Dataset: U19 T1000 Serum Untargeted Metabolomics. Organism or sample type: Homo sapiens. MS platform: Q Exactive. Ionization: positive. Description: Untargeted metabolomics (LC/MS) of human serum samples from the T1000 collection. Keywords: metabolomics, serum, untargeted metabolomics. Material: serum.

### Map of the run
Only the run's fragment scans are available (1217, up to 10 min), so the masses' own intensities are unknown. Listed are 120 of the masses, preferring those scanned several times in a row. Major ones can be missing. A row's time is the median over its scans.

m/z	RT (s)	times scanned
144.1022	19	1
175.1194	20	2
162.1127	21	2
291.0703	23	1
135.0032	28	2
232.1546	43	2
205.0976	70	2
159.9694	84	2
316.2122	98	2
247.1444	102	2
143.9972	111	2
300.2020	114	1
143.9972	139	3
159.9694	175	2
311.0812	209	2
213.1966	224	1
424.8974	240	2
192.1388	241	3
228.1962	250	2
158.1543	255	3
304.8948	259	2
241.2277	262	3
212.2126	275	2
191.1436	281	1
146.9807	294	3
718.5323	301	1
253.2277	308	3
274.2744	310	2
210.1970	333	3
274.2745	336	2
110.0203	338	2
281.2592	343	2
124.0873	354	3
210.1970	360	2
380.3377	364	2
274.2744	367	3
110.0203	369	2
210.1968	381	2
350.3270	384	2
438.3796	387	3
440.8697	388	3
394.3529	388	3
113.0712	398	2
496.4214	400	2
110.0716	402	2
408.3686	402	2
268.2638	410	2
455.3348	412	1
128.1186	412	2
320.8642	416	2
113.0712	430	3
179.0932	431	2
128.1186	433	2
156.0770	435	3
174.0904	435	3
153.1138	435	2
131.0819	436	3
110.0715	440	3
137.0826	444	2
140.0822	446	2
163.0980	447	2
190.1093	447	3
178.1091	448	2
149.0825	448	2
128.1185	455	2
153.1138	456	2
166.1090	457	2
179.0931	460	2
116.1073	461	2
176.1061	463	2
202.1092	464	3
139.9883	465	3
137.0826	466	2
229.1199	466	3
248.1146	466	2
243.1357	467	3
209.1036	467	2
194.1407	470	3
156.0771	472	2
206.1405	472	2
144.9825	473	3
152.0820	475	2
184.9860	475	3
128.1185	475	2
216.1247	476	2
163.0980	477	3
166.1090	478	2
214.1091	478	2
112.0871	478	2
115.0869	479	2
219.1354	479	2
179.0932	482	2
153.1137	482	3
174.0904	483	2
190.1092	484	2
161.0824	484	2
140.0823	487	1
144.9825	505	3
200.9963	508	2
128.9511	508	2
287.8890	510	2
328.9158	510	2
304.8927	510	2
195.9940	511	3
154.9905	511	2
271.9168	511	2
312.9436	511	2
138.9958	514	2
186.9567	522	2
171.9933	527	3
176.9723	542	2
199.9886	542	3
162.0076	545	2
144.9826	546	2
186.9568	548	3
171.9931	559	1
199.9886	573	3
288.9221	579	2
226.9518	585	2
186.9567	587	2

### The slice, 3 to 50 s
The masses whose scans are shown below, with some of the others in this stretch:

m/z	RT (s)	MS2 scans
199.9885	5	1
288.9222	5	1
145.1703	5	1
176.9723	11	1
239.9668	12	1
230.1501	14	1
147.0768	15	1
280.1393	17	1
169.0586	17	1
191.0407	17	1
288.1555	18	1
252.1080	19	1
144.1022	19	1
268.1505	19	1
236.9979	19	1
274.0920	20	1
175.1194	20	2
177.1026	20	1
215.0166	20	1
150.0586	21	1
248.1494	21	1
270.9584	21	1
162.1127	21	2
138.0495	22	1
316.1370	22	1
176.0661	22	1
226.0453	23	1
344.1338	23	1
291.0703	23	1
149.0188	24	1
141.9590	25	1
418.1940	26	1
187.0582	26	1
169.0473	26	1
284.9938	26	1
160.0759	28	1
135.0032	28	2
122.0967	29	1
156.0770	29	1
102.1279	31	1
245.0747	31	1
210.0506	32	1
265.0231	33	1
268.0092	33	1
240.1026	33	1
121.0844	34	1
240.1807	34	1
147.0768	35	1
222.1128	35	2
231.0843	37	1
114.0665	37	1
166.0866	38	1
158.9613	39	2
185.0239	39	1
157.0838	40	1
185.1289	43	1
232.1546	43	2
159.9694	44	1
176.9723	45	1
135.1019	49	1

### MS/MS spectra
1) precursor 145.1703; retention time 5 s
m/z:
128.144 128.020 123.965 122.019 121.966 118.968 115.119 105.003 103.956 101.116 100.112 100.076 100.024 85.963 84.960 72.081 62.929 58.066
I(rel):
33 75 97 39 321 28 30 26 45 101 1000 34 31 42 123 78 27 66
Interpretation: Likely formula C8H20N2 ([M+H]+, ion C8H21N2+).
Peak formulas, by exact mass:
m/z 58.066 C3H8N+ (C5H13N lost)
m/z 72.081 C4H10N+ (C4H11N lost)
m/z 100.112 C6H14N+ (C2H7N lost)
Possible structures for C8H20N2 [M+H]+ (probability):
N,N'-diethylbutane-1,4-diamine, CCNCCCCNCC (32%)
something else (68%)

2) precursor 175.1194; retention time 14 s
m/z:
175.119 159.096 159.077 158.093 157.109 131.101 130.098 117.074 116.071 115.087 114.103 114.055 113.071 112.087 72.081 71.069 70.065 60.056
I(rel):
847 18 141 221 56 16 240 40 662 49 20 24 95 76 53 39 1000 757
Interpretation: [M+H]+, C6H14N4O2, N=C(N)NCCCC(N)C(=O)O, Arginine [level 2] No standard was run, so an isomer is possible.
Peak formulas, by exact mass:
m/z 70.065 C4H8N+ (C2H7N3O2 lost)
m/z 72.081 C4H10N+ (C2H5N3O2 lost)
m/z 112.087 C5H10N3+ (CH5NO2 lost)
m/z 113.071 C5H9N2O+ (CH6N2O lost)
m/z 114.103 C5H12N3+ (CH3NO2 lost)
m/z 115.087 C5H11N2O+ (CH4N2O lost)
m/z 116.071 C5H10NO2+ (*CCCC(N)C(=O)O)
m/z 130.098 C5H12N3O+ (CH3NO lost)
m/z 157.109 C6H13N4O+ (H2O lost)
m/z 158.093 C6H12N3O2+ (NH3 lost)
m/z 175.119 C6H15N4O2+ precursor

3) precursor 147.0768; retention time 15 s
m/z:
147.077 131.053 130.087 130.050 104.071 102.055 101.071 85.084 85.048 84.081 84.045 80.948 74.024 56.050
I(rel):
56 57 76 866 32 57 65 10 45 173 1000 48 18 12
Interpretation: [M+H]+, C5H10N2O3, N=C(O)CCC(N)C(=O)O, Glutamine [level 2] A positional isomer or stereoisomer could give the same spectrum.
Peak formulas, by exact mass:
m/z 56.050 C3H6N+ (C2H5NO3 lost)
m/z 84.045 C4H6NO+ (CH5NO2 lost)
m/z 101.071 C4H9N2O+ (CH2O2 lost)
m/z 102.055 C4H8NO2+ (CH3NO lost)
m/z 130.050 C5H8NO3+ (NH3 lost)
m/z 147.077 C5H11N2O3+ precursor

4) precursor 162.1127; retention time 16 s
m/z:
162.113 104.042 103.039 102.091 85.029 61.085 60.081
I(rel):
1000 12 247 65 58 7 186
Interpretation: The ion is C7H16NO3+.
Peak formulas, by exact mass:
m/z 60.081 C3H10N+ (C4H6O3 lost)
m/z 85.029 C4H5O2+
m/z 102.091 C5H12NO+ (C2H4O2 lost)
m/z 103.039 C4H7O3+ (C3H9N lost)
m/z 162.113 C7H16NO3+ precursor

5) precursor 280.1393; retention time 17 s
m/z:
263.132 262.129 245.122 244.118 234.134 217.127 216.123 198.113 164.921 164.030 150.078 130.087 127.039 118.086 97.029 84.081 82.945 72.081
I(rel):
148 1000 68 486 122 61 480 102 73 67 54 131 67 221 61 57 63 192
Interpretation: Likely formula C11H21NO7 ([M+H]+, ion C11H22NO7+). Likely class: Carboxylic acids and derivatives.
Peak formulas, by exact mass:
m/z 72.081 C4H10N+
m/z 84.081 C5H10N+ (C6H12O7 lost)
m/z 97.029 C5H5O2+
m/z 118.086 C5H12NO2+ (C6H10O5 lost)
m/z 127.039 C6H7O3+
m/z 130.087 C6H12NO2+ (C5H10O5 lost)
m/z 198.113 C10H16NO3+
m/z 216.123 C10H18NO4+ (CH2O2 + H2O lost)
m/z 234.134 C10H20NO5+ (CH2O2 lost)
m/z 244.118 C11H18NO5+ (2 H2O lost)
m/z 262.129 C11H20NO6+ (H2O lost)
Possible structures for C11H21NO7 [M+H]+ (probability):
N-(1-Deoxy-1-fructosyl)valine, CC(C)C(NCC1(O)OC(CO)C(O)C1O)C(=O)O (16%)
CC(C)C(NCC(=O)C(O)C(O)C(O)CO)C(=O)O (8%)
N-(1-deoxy-fructopyranos-1-yl)-valine betaine, CC(C)C(NCC1(O)OCC(O)C(O)C1O)C(=O)O (7%)
something else (69%)

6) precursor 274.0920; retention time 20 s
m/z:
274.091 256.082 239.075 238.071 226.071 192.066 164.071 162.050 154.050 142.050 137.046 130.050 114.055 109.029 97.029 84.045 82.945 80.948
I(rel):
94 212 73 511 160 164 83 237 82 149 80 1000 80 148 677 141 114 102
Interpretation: The ion is C11H16NO7+.
Peak formulas, by exact mass:
m/z 84.045 C4H6NO+ (C7H10O6 lost)
m/z 97.029 C5H5O2+ (C6H11NO5 lost)
m/z 109.029 C6H5O2+ (C5H11NO5 lost)
m/z 114.055 C5H8NO2+ (C6H8O5 lost)
m/z 130.050 C5H8NO3+ (C6H8O4 lost)
m/z 142.050 C6H8NO3+ (C5H8O4 lost)
m/z 154.050 C7H8NO3+ (C4H8O4 lost)
m/z 164.071 C9H10NO2+ (C2H6O5 lost)
m/z 192.066 C10H10NO3+
m/z 226.071 C10H12NO5+ (CH4O2 lost)
m/z 238.071 C11H12NO5+ (2 H2O lost)
m/z 256.082 C11H14NO6+ (H2O lost)
m/z 274.091 C11H16NO7+ precursor
Possible structures for C11H17NO8 [M+H-H2O]+ (probability):
N-Fructosyl pyroglutamate, O=C(O)C1CCC(=O)N1CC1(O)OC(CO)C(O)C1O (12%)
O=C(O)C1CCC(=O)N1CC1(O)OCC(O)C(O)C1O (7%)
O=C(CN1C(=O)CCC1C(=O)O)C(O)C(O)C(O)CO (4%)
something else (77%)

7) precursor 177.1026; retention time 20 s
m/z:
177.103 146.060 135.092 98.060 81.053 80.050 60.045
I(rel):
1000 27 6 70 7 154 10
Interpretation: [M+H]+ of C10H12N2O: cotinine, CN1C(=O)CCC1c1cccnc1. Likely class: Pyridines and derivatives.
Peak formulas, by exact mass:
m/z 60.045 C2H6NO+ (C8H7N lost)
m/z 80.050 C5H6N+ (*c1cccnc1)
m/z 98.060 C5H8NO+ (*C1CCC(=O)N1C)
m/z 135.092 C8H11N2+ (C2H2O lost)
m/z 146.060 C9H8NO+ (CH5N lost)
m/z 177.103 C10H13N2O+ precursor
Possible structures for C10H12N2O [M+H]+ (probability):
cotinine, CN1C(=O)CCC1c1cccnc1 (95%)
something else (5%)

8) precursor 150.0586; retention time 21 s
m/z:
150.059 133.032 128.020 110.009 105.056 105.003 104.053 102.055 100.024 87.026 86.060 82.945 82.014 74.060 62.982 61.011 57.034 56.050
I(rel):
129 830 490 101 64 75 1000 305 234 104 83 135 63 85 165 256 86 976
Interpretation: [M+H]+ of C5H11NO2S. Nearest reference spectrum Methionine, CSCCC(N)C(=O)O; the fit is partial, so an isomer is as likely.
Peak formulas, by exact mass:
m/z 56.050 C3H6N+ (C2H6O2S lost)
m/z 61.011 C2H5S+ (C3H7NO2 lost)
m/z 74.060 C3H8NO+ (C2H4OS lost)
m/z 87.026 C4H7S+ (CH5NO2 lost)
m/z 102.055 C4H8NO2+ (CH4S lost)
m/z 104.053 C4H10NS+ (CH2O2 lost)
m/z 133.032 C5H9O2S+ (NH3 lost)
m/z 150.059 C5H12NO2S+ precursor

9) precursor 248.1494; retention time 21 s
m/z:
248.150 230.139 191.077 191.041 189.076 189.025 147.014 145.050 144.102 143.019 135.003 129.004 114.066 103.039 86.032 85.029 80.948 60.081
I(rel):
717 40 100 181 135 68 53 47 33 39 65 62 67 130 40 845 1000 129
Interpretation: Lipid: CAR 4:0;O (C11H21NO5, [M+H]+).
Peak formulas, by exact mass:
m/z 60.081 C3H10N+ (C8H12O5 lost)
m/z 85.029 C4H5O2+ (C7H17NO3 lost)
m/z 103.039 C4H7O3+ (C7H15NO2 lost)
m/z 145.050 C6H9O4+ (C5H13NO lost)
m/z 189.076 C8H13O5+ (C3H9N lost)
m/z 230.139 C11H20NO4+ (H2O lost)
m/z 248.150 C11H22NO5+ precursor

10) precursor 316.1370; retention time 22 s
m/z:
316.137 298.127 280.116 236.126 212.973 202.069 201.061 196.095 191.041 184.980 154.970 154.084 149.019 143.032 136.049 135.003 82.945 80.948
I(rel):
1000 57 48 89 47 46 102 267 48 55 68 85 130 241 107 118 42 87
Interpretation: Likely formula C12H23NO7 ([M+Na]+, ion C12H23NNaO7+).
Peak formulas, by exact mass:
m/z 143.032 C4H8NaO4+ (C8H15NO3 lost)
m/z 154.084 C6H13NNaO2+ (C6H10O5 lost)
m/z 196.095 C8H15NNaO3+ (C4H8O4 lost)
m/z 202.069 C6H13NNaO5+ (C6H10O2 lost)
m/z 236.126 C11H19NNaO3+ (CH4O4 lost)
m/z 298.127 C12H21NNaO6+ (H2O lost)
m/z 316.137 C12H23NNaO7+ precursor
Possible structures for C12H23NO7 [M+Na]+ (probability):
CC(C)CC(NC(C=O)C(O)C(O)C(O)CO)C(=O)O (5%)
CCC(C)C(NC(C=O)C(O)C(O)C(O)CO)C(=O)O (in silico) (5%)
something else (90%)

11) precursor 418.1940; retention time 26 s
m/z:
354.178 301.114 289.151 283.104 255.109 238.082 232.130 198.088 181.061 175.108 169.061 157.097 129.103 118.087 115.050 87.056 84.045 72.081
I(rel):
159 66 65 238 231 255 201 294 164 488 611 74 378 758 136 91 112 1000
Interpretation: Likely formula C16H27N5O8 ([M+H]+, ion C16H28N5O8+).
Peak formulas, by exact mass:
m/z 72.081 C4H10N+
m/z 84.045 C4H6NO+
m/z 87.056 C3H7N2O+
m/z 115.050 C4H7N2O2+
m/z 118.087 C5H12NO2+
m/z 129.103 C6H13N2O+
m/z 157.097 C7H13N2O2+
m/z 169.061 C7H9N2O3+
m/z 175.108 C7H15N2O3+
m/z 181.061 C8H9N2O3+
m/z 198.088 C8H12N3O3+
m/z 232.130 C9H18N3O4+ (C7H10N2O4 lost)
m/z 238.082 C10H12N3O4+ (C6H16N2O4 lost)
m/z 255.109 C10H15N4O4+ (C6H13NO4 lost)
m/z 283.104 C11H15N4O5+ (C5H13NO3 lost)
m/z 289.151 C11H21N4O5+ (C5H7NO3 lost)
m/z 301.114 C11H17N4O6+ (C5H11NO2 lost)
m/z 354.178 C15H24N5O5+ (CH2O2 + H2O lost)
Possible structures for C16H27N5O8 [M+H]+ (probability):
CC(C)C(NC(=O)CNC(=O)CNC(=O)CNC(=O)C(N)CCC(=O)O)C(=O)O (in silico) (21%)
something else (79%)

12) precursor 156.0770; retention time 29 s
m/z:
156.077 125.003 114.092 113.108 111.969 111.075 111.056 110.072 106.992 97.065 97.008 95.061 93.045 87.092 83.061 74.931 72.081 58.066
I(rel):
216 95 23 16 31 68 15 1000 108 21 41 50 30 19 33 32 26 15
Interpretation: [M+H]+ of C6H9N3O2: histidine, NC(Cc1c[nH]cn1)C(=O)O.
Peak formulas, by exact mass:
m/z 95.061 C5H7N2+ (CH3NO2 lost)
m/z 110.072 C5H8N3+ histidine immonium
m/z 156.077 C6H10N3O2+ precursor
Possible structures for C6H9N3O2 [M+H]+ (probability):
histidine, NC(Cc1c[nH]cn1)C(=O)O (94%)
something else (6%)

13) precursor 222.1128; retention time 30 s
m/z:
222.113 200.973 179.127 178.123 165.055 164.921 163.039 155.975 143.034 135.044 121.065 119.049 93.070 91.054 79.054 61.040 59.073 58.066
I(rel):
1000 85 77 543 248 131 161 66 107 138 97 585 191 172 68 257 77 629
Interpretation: The ion is C12H16NO3+.
Peak formulas, by exact mass:
m/z 58.066 C3H8N+ (C9H8O3 lost)
m/z 79.054 C6H7+ (C6H9NO3 lost)
m/z 91.054 C7H7+ (C5H9NO3 lost)
m/z 93.070 C7H9+ (C5H7NO3 lost)
m/z 119.049 C8H7O+ (C4H9NO2 lost)
m/z 121.065 C8H9O+ (C4H7NO2 lost)
m/z 135.044 C8H7O2+ (C4H9NO lost)
m/z 163.039 C9H7O3+ (C3H9N lost)
m/z 165.055 C9H9O3+ (C3H7N lost)
m/z 178.123 C11H16NO+ (CO2 lost)
m/z 222.113 C12H16NO3+ precursor

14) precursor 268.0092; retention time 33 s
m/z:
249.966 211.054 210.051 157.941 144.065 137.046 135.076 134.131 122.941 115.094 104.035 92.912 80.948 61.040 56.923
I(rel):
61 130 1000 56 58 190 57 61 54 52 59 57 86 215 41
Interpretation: Unknown.

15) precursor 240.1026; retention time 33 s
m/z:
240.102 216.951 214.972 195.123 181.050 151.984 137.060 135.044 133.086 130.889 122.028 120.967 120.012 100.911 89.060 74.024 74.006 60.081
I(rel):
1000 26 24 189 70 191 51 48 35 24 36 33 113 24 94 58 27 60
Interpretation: Small ions: 133.086 C6H13O3+, 89.060 C4H9O2+, 74.024 C2H4NO2+, 60.081 C3H10N+.

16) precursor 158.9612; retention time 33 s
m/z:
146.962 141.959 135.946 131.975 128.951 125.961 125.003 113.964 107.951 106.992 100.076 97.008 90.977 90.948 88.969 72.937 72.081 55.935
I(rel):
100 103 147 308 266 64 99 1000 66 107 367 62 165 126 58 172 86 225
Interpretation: Likely inorganic or metal-containing ion.

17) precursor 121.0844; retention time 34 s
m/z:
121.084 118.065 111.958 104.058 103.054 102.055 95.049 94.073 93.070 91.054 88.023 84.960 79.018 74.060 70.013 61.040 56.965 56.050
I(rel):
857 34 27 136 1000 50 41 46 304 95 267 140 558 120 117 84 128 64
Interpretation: The ion is C8H10N+. The selected precursor is its M+1 isotope peak.

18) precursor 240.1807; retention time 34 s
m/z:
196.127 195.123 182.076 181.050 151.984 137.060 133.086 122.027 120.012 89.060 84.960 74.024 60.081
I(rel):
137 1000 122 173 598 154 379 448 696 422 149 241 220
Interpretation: Best ion formula, uncertain: C10H26NO5+.

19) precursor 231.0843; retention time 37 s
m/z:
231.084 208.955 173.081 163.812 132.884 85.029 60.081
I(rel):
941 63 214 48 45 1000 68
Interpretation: Likely formula C8H16O6 ([M+Na]+, ion C8H16NaO6+). This scan alone may not settle the call.
Peak formulas, by exact mass:
m/z 85.029 C4H5O2+
m/z 173.081 C8H13O4+
m/z 231.084 C8H16NaO6+ precursor
Possible structures for C8H16O6 [M+Na]+ (probability):
Eleutheroside C, CCOC1OC(CO)C(O)C(O)C1O (12%)
2-(2-hydroxyethoxy)-6-methyloxane-3,4,5-triol, CC1OC(OCCO)C(O)C(O)C1O (3%)
something else (85%)

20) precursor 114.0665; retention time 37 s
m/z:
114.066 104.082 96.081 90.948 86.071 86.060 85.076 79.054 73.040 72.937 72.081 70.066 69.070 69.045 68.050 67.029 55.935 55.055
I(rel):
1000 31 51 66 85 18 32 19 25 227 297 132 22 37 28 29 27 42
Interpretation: Best ion formula, uncertain: C4H8N3O+.

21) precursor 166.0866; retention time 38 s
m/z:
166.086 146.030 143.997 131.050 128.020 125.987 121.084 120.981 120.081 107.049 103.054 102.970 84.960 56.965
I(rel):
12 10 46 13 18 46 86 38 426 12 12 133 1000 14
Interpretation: The ion is C9H12NO2+. This scan alone may not settle the call. Much of the strong signal is not assigned to this ion.

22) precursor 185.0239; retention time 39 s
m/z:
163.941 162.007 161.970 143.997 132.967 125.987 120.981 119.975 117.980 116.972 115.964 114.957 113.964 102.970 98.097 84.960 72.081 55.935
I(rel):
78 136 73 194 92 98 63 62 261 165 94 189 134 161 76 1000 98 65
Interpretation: Likely inorganic or metal-containing ion.

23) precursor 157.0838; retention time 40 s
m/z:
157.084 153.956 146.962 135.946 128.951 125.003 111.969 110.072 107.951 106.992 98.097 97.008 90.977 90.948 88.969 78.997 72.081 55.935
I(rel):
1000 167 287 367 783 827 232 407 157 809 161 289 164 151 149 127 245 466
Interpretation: Small ions: 110.072 C5H8N3+.

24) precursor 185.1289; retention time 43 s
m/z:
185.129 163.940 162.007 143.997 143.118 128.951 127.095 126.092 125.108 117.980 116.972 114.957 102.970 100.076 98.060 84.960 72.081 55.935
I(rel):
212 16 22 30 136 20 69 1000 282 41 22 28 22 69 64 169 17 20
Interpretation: [M+H]+ of C9H16N2O2; best candidate, uncertain: N-[3-(2-oxopyrrolidin-1-yl)propyl]acetamide, CC(=O)NCCCN1CCCC1=O.
Peak formulas, by exact mass:
m/z 98.060 C5H8NO+ (C4H9NO lost)
m/z 100.076 C5H10NO+ (C4H7NO lost)
m/z 125.108 C7H13N2+ (C2H4O2 lost)
m/z 126.092 C7H12NO+ (C2H5NO lost)
m/z 143.118 C7H15N2O+ (C2H2O lost)
m/z 185.129 C9H17N2O2+ precursor
Possible structures for C9H16N2O2 [M+H]+ (probability):
N-[3-(2-oxopyrrolidin-1-yl)propyl]acetamide, CC(=O)NCCCN1CCCC1=O (51%)
something else (49%)

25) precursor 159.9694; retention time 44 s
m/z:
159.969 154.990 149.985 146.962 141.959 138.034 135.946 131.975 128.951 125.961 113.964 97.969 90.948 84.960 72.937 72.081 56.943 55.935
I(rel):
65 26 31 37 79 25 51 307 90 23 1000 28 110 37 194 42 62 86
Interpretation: Likely inorganic or metal-containing ion.

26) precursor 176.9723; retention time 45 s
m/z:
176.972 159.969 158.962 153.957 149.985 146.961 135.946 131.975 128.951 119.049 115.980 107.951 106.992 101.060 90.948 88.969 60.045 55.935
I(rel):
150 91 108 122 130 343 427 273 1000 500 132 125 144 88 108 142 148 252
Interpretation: Likely inorganic or metal-containing ion.

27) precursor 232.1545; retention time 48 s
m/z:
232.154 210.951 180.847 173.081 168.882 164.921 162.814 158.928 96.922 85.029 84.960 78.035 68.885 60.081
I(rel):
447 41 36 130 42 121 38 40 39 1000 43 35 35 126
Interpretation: Lipid: CAR 4:0 (C11H21NO4, [M+H]+). The spectrum gives chain length, not branching or attachment site.
Peak formulas, by exact mass:
m/z 60.081 C3H10N+ (C8H12O4 lost)
m/z 85.029 C4H5O2+ (C7H17NO2 lost)
m/z 173.081 C8H13O4+ (C3H9N lost)
m/z 232.154 C11H22NO4+ precursor

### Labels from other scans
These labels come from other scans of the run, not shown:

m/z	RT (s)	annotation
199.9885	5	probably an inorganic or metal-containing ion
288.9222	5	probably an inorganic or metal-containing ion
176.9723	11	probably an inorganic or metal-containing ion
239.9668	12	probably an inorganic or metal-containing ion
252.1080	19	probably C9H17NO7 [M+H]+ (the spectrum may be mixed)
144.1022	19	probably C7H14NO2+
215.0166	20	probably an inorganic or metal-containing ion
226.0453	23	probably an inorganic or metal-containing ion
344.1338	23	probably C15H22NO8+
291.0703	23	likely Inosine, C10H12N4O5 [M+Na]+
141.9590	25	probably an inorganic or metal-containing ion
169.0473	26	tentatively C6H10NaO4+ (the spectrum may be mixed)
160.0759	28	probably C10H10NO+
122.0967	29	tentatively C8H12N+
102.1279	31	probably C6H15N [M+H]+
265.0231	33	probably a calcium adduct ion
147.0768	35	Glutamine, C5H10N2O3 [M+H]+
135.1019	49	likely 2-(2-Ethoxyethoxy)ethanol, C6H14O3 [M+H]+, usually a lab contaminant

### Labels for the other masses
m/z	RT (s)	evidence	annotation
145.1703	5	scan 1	probably C8H20N2 [M+H]+
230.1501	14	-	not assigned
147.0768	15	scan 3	putatively Glutamine, C5H10N2O3 [M+H]+
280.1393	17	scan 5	probably C11H21NO7 [M+H]+
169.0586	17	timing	probably [M+Na]+ of the molecule that gives 147.0768 (putatively Glutamine)
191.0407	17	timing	probably [M+2Na-H]+ of the molecule that gives 147.0768 (putatively Glutamine)
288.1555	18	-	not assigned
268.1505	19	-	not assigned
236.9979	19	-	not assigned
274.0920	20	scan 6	C11H16NO7+
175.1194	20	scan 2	putatively Arginine, C6H14N4O2 [M+H]+
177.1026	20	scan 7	cotinine, C10H12N2O [M+H]+
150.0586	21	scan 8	tentatively Methionine or an isomer, C5H11NO2S [M+H]+
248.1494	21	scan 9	CAR 4:0;O, C11H21NO5 [M+H]+
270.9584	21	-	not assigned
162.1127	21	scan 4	C7H16NO3+
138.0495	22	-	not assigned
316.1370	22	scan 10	probably C12H23NO7 [M+Na]+
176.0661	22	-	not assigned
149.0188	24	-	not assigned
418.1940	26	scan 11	probably C16H27N5O8 [M+H]+
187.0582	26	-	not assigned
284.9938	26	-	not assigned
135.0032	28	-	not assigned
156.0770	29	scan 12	histidine, C6H9N3O2 [M+H]+
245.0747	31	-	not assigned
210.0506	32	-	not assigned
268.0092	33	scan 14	not assigned
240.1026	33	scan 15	not assigned
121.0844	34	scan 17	perhaps an isotope peak of C8H10N+
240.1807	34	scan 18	tentatively C10H26NO5+
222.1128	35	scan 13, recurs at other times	C12H16NO3+ (perhaps background, or a peak's tail)
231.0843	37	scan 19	probably C8H16O6 [M+Na]+
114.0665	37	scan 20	tentatively C4H8N3O+
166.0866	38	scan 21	probably C9H12NO2+ (the spectrum may be mixed)
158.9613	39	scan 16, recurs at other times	probably an inorganic or metal-containing ion (perhaps background, or a peak's tail)
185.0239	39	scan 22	probably an inorganic or metal-containing ion
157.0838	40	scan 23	not assigned
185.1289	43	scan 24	tentatively N-[3-(2-oxopyrrolidin-1-yl)propyl]acetamide, C9H16N2O2 [M+H]+
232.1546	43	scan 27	CAR 4:0, C11H21NO4 [M+H]+
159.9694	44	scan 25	probably an inorganic or metal-containing ion
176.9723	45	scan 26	probably an inorganic or metal-containing ion

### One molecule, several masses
- At 15 s, 3 masses probably come from one molecule, putatively Glutamine (C5H10N2O3): 147.0768 [M+H]+, 169.0586 [M+Na]+ and 191.0407 [M+2Na-H]+.